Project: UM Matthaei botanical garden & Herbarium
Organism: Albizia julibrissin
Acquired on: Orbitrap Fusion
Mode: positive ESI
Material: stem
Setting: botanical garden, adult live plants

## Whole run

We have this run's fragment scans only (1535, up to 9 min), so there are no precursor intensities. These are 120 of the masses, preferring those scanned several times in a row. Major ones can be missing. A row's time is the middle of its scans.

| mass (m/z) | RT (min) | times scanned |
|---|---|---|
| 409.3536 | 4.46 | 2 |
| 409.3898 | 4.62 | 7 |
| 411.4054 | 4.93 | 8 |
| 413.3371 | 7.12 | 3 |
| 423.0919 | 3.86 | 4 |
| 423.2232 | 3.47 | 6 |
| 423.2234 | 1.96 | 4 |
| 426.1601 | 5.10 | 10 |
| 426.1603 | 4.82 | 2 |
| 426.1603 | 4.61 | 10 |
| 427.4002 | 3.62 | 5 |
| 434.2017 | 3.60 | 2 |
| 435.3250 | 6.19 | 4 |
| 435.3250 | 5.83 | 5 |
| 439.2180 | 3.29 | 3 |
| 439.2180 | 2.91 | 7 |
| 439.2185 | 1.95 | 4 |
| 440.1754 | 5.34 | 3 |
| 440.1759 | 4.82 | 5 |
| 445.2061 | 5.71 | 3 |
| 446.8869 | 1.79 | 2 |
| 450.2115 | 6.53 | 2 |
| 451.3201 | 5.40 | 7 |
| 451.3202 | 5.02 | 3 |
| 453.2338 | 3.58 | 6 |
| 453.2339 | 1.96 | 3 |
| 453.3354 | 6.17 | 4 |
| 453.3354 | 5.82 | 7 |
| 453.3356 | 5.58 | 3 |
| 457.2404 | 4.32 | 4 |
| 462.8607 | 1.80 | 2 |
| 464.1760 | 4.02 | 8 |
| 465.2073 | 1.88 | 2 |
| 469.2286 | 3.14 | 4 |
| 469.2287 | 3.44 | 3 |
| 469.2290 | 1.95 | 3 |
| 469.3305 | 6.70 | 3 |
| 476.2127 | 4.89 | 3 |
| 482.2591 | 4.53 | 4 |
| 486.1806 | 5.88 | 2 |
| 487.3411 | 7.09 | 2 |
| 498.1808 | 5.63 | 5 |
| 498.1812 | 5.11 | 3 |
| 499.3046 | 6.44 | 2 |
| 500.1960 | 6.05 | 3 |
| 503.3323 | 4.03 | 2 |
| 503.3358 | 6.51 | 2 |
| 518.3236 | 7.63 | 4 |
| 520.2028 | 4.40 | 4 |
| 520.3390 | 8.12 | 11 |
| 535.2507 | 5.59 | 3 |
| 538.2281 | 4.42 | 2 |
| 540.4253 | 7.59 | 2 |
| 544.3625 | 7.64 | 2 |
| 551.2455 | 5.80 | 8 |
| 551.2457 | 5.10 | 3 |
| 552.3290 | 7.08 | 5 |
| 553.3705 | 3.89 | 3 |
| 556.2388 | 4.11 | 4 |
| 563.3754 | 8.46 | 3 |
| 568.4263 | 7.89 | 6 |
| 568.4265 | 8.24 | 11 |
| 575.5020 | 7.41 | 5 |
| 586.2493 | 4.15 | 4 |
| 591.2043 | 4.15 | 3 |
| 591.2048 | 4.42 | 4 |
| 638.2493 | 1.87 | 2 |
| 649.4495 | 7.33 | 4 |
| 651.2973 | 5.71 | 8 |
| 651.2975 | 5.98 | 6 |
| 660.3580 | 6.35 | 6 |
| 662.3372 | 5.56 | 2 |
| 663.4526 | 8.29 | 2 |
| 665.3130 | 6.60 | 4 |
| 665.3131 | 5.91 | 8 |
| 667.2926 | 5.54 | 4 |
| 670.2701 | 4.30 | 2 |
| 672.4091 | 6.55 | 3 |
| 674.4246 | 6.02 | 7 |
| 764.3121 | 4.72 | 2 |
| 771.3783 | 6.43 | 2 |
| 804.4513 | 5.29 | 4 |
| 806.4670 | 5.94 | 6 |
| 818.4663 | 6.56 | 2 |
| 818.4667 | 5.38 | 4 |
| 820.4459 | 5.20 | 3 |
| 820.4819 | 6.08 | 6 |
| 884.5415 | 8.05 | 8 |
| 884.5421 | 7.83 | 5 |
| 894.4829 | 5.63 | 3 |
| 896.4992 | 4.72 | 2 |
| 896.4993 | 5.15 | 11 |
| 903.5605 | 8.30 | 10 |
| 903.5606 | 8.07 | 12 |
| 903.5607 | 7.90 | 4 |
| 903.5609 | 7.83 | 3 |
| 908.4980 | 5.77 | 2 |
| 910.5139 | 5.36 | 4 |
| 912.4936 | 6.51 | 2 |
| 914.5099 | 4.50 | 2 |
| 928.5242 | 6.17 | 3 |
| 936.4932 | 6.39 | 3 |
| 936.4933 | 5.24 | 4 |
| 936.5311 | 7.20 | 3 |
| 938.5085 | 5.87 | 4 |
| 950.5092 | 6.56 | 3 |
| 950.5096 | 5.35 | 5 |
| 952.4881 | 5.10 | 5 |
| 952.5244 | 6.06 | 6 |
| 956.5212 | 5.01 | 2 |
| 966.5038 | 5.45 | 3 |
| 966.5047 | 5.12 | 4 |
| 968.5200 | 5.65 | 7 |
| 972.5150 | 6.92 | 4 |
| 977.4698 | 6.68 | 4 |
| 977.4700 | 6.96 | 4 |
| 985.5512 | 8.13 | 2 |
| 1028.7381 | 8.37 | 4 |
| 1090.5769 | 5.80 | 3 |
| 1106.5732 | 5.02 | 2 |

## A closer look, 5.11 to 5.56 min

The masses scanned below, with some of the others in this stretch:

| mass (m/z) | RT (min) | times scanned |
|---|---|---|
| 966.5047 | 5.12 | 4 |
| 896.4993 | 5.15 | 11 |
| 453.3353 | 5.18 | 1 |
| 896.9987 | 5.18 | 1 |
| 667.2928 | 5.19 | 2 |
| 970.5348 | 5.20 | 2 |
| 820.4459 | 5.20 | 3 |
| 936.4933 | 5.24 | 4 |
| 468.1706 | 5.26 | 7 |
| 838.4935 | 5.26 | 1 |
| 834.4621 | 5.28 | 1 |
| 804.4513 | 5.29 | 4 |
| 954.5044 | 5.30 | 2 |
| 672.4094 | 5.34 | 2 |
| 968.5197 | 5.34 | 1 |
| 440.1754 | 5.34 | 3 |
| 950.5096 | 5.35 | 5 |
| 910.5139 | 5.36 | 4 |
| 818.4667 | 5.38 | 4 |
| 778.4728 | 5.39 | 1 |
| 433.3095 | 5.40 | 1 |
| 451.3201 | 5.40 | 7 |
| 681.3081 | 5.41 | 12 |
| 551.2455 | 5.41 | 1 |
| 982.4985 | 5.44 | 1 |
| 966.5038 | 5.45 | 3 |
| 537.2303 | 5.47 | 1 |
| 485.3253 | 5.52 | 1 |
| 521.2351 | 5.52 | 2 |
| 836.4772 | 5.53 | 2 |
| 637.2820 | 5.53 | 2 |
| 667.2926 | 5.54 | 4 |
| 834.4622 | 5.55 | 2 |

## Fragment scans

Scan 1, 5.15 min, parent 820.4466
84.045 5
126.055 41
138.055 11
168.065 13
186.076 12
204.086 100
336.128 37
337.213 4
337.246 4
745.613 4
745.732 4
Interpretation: Ion formula probably C43H66NO14+. This ion alone may not settle the call. Estimated probability 0.55.

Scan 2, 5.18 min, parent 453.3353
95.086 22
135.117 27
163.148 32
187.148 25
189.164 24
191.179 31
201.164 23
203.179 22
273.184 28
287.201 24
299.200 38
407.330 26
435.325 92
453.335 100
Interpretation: Fragment formulas: 435.325 C30H43O2+, 299.200 C20H27O2+. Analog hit: Maslinic acid | CC1(C)CCC2(C(=O)O)CCC3(C)C(=CCC4C5(C)CC(O)C(O)C(C)(C)C5CCC43C)C2C1 | [M+H-H2O]+ | delta -2.0157 | -H2. 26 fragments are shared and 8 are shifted. Ion formula C30H45O3+. The link is tentative.

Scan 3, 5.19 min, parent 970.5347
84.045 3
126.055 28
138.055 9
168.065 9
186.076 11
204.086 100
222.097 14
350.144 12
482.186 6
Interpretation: Assigned ions: 222.097 C8H16NO6+, 204.086 C8H14NO5+, 126.055 C6H8NO2+. The ion is C49H80NO18+. Estimated probability 0.99.

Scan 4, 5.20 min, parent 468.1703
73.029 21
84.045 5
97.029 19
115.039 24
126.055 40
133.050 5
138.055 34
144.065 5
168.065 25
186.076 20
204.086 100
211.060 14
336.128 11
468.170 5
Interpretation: The ion is C18H30NO13+. Estimated probability 0.97. Likely class: Organooxygen compounds.
Ranked candidates for C18H31NO14 [M+H-H2O]+:
  CC(=O)NC1C(O)OC(COC2OCC(O)C(O)C2OC2OCC(O)C(O)C2O)C(O)C1O 0.27
  CC(=O)NC1C(O)OC(COC2OCC(OC3OCC(O)C(O)C3O)C(O)C2O)C(O)C1O (in silico) 0.03
  not listed 0.70

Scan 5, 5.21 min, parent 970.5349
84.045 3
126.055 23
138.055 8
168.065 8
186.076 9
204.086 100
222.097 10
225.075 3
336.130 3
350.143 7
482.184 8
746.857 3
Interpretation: Likely formula C49H79NO18 ([M+H]+, ion C49H80NO18+). Estimated probability 0.96.

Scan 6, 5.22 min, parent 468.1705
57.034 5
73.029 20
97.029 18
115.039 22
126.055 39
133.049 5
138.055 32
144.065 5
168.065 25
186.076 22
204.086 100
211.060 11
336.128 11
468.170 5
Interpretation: Fragment formulas: 204.086 C8H14NO5+, 126.055 C6H8NO2+. The ion is C18H30NO13+. Estimated probability 0.97. Likely class: Organooxygen compounds.

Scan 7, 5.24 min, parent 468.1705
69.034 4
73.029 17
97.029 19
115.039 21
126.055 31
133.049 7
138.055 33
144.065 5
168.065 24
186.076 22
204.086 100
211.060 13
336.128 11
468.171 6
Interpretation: The ion is C18H30NO13+. Estimated probability 0.97. Likely class: Organooxygen compounds.

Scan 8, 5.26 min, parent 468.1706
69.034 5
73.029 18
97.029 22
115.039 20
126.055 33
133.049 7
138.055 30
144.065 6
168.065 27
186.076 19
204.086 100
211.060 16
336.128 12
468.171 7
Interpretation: The ion is C18H30NO13+. Estimated probability 0.97. Likely class: Organooxygen compounds.

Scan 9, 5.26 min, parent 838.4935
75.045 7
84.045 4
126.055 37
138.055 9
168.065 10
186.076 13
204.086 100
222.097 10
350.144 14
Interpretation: Fragments: 350.144 C14H24NO9+, 204.086 C8H14NO5+, 186.076 C8H12NO4+, 126.055 C6H8NO2+. The ion is C44H72NO14+. Estimated probability 0.94.

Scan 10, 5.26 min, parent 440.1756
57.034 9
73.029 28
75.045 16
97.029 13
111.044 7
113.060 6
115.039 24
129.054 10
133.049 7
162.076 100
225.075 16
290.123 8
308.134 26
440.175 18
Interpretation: The ion is C17H30NO12+. Estimated probability 0.98. Likely class: Organooxygen compounds.

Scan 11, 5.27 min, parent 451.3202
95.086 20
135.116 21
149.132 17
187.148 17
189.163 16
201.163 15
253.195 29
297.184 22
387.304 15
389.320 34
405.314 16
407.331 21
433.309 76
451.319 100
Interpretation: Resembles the [M+H-H2O]+ spectrum of Maslinic acid (CC1(C)CCC2(C(=O)O)CCC3(C)C(=CCC4C5(C)CC(O)C(O)C(C)(C)C5CCC43C)C2C1, m/z 455.3520); the precursor differs by -H4. 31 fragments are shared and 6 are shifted. That gives C30H43O3+. The scaffold is a hypothesis.

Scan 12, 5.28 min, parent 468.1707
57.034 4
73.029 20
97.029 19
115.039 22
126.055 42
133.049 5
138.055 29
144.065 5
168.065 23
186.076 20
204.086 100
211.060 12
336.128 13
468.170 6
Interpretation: Assigned product ions: 204.086 C8H14NO5+, 138.055 C7H8NO2+, 126.055 C6H8NO2+. The ion is C18H30NO13+. Estimated probability 0.97. Likely class: Organooxygen compounds.

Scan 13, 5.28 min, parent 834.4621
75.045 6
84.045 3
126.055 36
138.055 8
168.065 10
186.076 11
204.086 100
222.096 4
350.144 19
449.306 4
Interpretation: Assigned ions: 204.086 C8H14NO5+, 126.055 C6H8NO2+. Ion formula probably C44H68NO14+. Estimated probability 0.81.

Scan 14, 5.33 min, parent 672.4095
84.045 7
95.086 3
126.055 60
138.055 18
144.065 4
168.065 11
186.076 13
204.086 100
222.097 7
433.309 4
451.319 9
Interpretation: Likely formula C38H57NO9 ([M+H]+, ion C38H58NO9+). Estimated probability 0.75.

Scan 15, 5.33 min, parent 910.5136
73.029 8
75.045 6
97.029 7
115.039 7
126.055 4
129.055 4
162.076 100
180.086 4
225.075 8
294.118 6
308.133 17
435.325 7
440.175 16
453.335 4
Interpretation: Ion formula probably C47H76NO16+. Estimated probability 0.51.

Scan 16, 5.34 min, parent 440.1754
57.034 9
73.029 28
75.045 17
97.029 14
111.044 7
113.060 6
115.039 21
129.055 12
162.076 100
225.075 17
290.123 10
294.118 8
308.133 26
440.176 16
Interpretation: Assigned product ions: 308.133 C12H22NO8+, 162.076 C6H12NO4+, 73.029 C3H5O2+. The ion is C17H30NO12+. Estimated probability 0.98. Likely class: Organooxygen compounds.

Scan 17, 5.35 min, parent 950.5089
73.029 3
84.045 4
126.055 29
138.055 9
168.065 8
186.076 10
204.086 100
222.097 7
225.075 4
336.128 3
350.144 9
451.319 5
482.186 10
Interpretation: Assigned product ions: 204.086 C8H14NO5+, 186.076 C8H12NO4+, 126.055 C6H8NO2+. Ion formula probably C49H76NO17+. Estimated probability 0.64.

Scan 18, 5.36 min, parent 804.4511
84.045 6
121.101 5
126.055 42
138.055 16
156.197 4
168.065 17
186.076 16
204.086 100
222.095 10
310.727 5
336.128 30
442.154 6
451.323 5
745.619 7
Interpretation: Small ions: 168.065 C8H10NO3+, 138.055 C7H8NO2+, 84.045 C4H6NO+. Formula: undetermined. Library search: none.

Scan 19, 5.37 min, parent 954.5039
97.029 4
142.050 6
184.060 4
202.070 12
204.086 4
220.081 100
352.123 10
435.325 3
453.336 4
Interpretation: Ion formula probably C48H76NO18+. A better scan would help confirm this. Estimated probability 0.83.

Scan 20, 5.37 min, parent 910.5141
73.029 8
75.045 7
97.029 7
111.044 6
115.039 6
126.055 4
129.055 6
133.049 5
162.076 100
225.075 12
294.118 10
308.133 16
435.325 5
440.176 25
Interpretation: Fragments: 440.176 C17H30NO12+, 162.076 C6H12NO4+. Ion formula probably C47H76NO16+. Estimated probability 0.51.

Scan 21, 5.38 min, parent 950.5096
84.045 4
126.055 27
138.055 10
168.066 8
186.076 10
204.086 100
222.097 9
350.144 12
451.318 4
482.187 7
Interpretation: Fragment formulas: 350.144 C14H24NO9+, 222.097 C8H16NO6+, 204.086 C8H14NO5+, 186.076 C8H12NO4+, 138.055 C7H8NO2+, 126.055 C6H8NO2+. Ion formula probably C49H76NO17+. Estimated probability 0.64.

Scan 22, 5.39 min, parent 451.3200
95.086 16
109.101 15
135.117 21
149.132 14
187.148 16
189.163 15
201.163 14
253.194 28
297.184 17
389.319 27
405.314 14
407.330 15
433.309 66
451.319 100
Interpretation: The ion is C30H43O3+. Estimated probability 1.00.

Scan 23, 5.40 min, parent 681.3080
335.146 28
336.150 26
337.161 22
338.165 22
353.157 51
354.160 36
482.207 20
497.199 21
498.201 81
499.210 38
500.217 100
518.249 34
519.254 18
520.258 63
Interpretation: Losses from the precursor: C6H10O5 to 519.254. Ion formula probably C32H50NaO14+. A better scan would help confirm this. Estimated probability 0.89.

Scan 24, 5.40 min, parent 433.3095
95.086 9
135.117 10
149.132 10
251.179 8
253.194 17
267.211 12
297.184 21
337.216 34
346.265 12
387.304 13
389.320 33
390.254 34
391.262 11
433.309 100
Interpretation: Ion formula probably C30H41O2+. Estimated probability 0.85.

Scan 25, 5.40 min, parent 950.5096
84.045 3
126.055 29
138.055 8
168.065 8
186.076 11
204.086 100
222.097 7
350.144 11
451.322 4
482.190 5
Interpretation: Ion formula probably C49H76NO17+. Estimated probability 0.64.

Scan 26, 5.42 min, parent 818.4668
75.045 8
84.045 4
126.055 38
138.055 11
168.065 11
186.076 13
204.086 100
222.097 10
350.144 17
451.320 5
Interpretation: Ion formula probably C44H68NO13+. This ion alone may not settle the call. Estimated probability 0.75.

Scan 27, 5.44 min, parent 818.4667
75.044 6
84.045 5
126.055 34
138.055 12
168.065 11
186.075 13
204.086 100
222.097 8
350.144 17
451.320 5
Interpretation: Ion formula probably C44H68NO13+. This ion alone may not settle the call. Estimated probability 0.70.

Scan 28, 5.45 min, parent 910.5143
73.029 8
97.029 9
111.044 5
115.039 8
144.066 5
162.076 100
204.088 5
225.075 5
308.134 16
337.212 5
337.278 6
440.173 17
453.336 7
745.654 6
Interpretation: Assigned product ions: 308.134 C12H22NO8+, 162.076 C6H12NO4+. Ion formula probably C47H76NO16+. Estimated probability 0.51.

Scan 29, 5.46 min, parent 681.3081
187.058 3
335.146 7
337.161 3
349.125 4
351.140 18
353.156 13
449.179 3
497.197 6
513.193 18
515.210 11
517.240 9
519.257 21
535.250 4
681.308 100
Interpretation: Fragments: 517.240 C26H38NaO9+, 513.193 C22H34NaO12+, 497.197 C22H34NaO11+, 353.156 C16H26NaO7+, 351.140 C16H24NaO7+, 335.146 C16H24NaO6+. Likely formula C32H50O14 ([M+Na]+, ion C32H50NaO14+). Estimated probability 0.98.

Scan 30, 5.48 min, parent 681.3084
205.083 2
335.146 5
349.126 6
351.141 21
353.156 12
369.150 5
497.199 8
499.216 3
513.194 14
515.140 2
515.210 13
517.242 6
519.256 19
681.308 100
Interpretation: Assigned product ions: 517.242 C26H38NaO9+, 353.156 C16H26NaO7+, 351.141 C16H24NaO7+. Likely formula C32H50O14 ([M+Na]+, ion C32H50NaO14+). Estimated probability 0.98.

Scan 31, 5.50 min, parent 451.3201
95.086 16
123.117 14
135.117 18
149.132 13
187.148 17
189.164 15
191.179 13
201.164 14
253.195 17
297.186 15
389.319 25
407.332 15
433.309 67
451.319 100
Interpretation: The ion is C30H43O3+. Estimated probability 1.00.

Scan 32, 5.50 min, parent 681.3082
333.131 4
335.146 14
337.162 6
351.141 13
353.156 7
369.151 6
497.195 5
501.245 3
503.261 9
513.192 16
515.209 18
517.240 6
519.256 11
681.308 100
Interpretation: Likely formula C32H50O14 ([M+Na]+, ion C32H50NaO14+). Estimated probability 0.96.

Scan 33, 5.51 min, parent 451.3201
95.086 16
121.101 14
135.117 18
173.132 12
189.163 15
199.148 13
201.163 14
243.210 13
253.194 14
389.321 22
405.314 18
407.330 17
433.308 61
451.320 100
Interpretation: Fragments: 433.308 C30H41O2+, 405.314 C29H41O+, 201.163 C15H21+, 189.163 C14H21+, 135.117 C10H15+, 95.086 C7H11+. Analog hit: Maslinic acid | CC1(C)CCC2(C(=O)O)CCC3(C)C(=CCC4C5(C)CC(O)C(O)C(C)(C)C5CCC43C)C2C1 | [M+H-H2O]+ | delta -4.0313 | -H4. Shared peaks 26, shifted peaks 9. Ion formula C30H43O3+. The link is tentative.

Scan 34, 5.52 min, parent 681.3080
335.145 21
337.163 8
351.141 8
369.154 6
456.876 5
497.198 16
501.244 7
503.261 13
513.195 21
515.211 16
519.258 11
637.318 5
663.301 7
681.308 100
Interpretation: Fragment formulas: 497.198 C22H34NaO11+, 351.141 C16H24NaO7+, 335.145 C16H24NaO6+. The ion is C32H50NaO14+. Estimated probability 0.91.

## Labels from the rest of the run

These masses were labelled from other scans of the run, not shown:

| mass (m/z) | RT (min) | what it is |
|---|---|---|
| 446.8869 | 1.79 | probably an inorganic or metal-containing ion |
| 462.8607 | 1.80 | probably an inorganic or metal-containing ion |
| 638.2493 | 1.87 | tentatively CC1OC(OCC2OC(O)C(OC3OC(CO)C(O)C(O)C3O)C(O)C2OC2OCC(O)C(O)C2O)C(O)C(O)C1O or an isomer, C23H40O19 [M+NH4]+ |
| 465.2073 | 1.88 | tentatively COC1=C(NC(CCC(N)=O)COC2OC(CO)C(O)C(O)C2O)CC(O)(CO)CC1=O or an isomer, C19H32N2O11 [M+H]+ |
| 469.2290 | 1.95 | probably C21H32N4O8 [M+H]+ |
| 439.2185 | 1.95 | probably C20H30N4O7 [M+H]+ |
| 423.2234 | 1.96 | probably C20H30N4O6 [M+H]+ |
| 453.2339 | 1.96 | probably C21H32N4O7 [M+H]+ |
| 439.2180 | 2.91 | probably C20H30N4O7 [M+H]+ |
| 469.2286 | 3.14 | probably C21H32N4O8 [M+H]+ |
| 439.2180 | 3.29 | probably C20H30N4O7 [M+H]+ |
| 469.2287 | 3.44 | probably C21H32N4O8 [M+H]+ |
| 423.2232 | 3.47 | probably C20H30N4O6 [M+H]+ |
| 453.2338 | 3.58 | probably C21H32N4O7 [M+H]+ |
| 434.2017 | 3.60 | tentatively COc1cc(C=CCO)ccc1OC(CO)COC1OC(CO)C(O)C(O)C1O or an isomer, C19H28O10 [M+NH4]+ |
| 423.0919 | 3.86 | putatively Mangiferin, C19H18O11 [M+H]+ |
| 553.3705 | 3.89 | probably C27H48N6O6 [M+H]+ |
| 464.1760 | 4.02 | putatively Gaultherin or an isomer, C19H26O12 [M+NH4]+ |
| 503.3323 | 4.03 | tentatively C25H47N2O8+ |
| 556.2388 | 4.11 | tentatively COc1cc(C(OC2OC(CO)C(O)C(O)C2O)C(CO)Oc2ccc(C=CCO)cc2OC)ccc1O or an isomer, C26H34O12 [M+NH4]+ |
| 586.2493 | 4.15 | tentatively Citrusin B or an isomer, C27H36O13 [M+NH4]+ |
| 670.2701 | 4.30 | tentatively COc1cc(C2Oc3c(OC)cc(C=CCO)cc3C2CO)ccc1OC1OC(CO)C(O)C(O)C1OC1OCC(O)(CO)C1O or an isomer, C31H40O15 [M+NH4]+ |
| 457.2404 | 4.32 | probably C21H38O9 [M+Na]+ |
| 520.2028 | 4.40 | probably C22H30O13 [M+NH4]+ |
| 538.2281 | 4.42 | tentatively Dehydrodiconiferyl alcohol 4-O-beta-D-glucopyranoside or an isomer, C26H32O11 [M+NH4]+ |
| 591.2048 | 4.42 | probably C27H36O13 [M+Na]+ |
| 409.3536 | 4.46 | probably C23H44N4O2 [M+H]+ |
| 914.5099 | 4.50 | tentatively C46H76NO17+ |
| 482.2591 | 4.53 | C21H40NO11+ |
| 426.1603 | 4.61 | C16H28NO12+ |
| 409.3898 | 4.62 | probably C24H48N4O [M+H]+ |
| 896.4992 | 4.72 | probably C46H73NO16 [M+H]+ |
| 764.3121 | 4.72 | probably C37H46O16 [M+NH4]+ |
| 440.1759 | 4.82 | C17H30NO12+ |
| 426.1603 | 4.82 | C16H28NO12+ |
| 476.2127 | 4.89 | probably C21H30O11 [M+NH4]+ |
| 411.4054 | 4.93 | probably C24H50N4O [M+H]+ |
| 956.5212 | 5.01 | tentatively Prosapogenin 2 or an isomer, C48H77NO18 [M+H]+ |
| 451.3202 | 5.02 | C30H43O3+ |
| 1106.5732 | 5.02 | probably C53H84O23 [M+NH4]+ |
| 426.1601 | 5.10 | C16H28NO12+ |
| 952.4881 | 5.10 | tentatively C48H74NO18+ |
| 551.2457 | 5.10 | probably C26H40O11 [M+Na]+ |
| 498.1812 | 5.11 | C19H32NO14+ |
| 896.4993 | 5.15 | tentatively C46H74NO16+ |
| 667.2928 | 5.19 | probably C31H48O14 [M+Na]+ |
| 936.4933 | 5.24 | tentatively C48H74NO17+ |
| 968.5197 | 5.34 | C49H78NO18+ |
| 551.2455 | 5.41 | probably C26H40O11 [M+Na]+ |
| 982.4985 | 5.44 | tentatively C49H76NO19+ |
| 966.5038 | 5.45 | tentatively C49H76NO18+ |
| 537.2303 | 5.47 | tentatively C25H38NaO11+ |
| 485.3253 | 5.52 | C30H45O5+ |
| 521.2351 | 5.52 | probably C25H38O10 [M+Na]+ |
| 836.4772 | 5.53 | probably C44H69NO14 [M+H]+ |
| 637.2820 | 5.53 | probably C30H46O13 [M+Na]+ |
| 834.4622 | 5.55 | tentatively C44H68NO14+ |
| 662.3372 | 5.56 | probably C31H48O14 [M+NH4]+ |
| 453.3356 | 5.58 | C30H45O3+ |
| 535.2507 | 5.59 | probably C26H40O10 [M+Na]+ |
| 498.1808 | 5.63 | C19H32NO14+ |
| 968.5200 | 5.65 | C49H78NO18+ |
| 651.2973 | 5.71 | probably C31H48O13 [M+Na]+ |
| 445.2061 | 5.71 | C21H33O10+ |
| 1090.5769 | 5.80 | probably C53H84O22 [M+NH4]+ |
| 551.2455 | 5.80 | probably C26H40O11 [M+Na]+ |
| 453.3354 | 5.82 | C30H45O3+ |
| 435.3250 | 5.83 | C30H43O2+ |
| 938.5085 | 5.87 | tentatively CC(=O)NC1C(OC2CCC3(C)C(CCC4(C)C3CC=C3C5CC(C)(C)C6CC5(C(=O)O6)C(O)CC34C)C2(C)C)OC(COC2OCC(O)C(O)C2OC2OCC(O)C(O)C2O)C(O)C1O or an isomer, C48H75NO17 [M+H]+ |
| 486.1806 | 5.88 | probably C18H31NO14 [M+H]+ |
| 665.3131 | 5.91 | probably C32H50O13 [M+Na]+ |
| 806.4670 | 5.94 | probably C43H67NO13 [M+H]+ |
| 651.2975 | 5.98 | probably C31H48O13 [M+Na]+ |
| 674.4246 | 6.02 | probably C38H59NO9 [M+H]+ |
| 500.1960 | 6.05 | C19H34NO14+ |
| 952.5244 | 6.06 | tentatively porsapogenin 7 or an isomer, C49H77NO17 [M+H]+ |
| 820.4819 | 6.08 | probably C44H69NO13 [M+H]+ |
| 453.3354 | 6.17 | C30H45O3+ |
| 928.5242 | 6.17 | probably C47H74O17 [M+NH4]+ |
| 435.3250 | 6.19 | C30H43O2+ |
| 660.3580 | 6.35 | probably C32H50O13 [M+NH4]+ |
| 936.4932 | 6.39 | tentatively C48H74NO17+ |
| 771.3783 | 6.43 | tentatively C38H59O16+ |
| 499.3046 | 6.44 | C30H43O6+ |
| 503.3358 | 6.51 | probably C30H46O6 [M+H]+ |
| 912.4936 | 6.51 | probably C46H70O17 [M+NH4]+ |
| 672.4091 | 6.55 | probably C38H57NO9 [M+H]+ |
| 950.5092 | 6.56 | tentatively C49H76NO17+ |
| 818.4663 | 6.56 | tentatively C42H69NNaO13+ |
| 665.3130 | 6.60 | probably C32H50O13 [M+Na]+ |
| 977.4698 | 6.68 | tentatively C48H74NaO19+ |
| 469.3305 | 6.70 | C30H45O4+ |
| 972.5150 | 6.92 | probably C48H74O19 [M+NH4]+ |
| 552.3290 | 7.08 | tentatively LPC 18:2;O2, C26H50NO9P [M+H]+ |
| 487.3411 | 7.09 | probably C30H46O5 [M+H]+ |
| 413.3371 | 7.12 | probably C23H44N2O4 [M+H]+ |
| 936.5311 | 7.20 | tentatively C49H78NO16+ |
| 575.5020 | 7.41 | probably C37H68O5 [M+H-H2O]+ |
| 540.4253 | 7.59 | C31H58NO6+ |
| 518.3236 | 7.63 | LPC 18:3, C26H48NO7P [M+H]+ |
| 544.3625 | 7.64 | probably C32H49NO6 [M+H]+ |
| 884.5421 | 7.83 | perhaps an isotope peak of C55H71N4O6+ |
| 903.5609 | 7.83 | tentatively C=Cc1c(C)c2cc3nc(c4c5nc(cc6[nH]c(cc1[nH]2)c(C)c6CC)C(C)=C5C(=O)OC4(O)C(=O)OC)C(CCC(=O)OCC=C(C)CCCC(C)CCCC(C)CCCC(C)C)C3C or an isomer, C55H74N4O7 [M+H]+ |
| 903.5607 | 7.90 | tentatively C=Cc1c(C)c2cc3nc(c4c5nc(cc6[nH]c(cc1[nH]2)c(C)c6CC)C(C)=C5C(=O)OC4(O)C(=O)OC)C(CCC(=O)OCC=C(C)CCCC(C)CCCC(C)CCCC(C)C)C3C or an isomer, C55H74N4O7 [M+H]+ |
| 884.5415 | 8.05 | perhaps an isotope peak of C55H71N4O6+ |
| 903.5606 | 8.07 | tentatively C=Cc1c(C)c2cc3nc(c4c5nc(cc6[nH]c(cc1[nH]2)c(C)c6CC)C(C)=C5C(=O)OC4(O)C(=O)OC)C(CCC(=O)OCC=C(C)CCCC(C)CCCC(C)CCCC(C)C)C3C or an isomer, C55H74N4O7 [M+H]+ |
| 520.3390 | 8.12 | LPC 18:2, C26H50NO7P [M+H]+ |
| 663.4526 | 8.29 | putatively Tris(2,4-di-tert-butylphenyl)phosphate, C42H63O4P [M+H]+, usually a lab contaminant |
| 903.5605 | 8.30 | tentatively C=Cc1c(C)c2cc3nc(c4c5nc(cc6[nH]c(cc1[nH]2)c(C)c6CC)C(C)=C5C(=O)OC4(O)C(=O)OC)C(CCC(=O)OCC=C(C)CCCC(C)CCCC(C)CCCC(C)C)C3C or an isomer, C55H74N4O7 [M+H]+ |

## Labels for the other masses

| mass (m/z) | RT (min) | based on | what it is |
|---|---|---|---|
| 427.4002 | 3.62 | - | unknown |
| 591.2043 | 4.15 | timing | probably [M+Na]+ of the molecule that gives 586.2493 (tentatively Citrusin B or an isomer) |
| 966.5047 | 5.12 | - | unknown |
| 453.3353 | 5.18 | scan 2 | C30H45O3+ |
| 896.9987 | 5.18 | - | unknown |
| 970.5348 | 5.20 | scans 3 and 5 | probably C49H79NO18 [M+H]+ |
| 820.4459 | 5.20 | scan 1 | tentatively C43H66NO14+ |
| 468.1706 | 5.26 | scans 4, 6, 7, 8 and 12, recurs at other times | C18H30NO13+ (perhaps background, or a peak's tail) |
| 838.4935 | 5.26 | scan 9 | C44H72NO14+ |
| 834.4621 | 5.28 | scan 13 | tentatively C44H68NO14+ |
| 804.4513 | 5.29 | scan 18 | unknown |
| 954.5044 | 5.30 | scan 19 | tentatively C48H76NO18+ |
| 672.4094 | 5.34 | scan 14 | probably C38H57NO9 [M+H]+ |
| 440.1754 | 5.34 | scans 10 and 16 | C17H30NO12+ |
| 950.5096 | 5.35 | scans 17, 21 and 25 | tentatively C49H76NO17+ |
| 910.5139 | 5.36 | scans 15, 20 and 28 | tentatively C47H76NO16+ |
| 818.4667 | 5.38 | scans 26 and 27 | tentatively C44H68NO13+ |
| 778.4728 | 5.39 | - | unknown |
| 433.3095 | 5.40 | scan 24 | tentatively C30H41O2+ |
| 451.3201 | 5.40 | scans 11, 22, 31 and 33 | C30H43O3+ |
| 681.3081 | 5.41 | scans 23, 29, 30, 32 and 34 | probably C32H50O14 [M+Na]+ |
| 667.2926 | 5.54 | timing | probably [M+Na]+ of the molecule that gives 662.3372 (C31H48O14) |
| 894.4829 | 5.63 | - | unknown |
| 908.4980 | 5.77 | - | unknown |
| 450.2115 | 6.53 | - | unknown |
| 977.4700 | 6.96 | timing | probably [M+Na]+ of the molecule that gives 972.5150 (C48H74O19) |
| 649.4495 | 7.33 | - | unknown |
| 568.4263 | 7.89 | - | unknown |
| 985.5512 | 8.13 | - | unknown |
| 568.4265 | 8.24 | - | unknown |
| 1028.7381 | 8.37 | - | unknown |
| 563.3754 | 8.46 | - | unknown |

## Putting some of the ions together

- At 4.15 min, 2 masses probably come from one molecule, tentatively Citrusin B or an isomer (C27H36O13): 586.2493 [M+NH4]+ and 591.2043 [M+Na]+.
- At 5.56 min, 2 masses probably come from one molecule, C31H48O14: 662.3372 [M+NH4]+ and 667.2926 [M+Na]+.
- At 6.92 min, 2 masses probably come from one molecule, C48H74O19: 972.5150 [M+NH4]+ and 977.4700 [M+Na]+.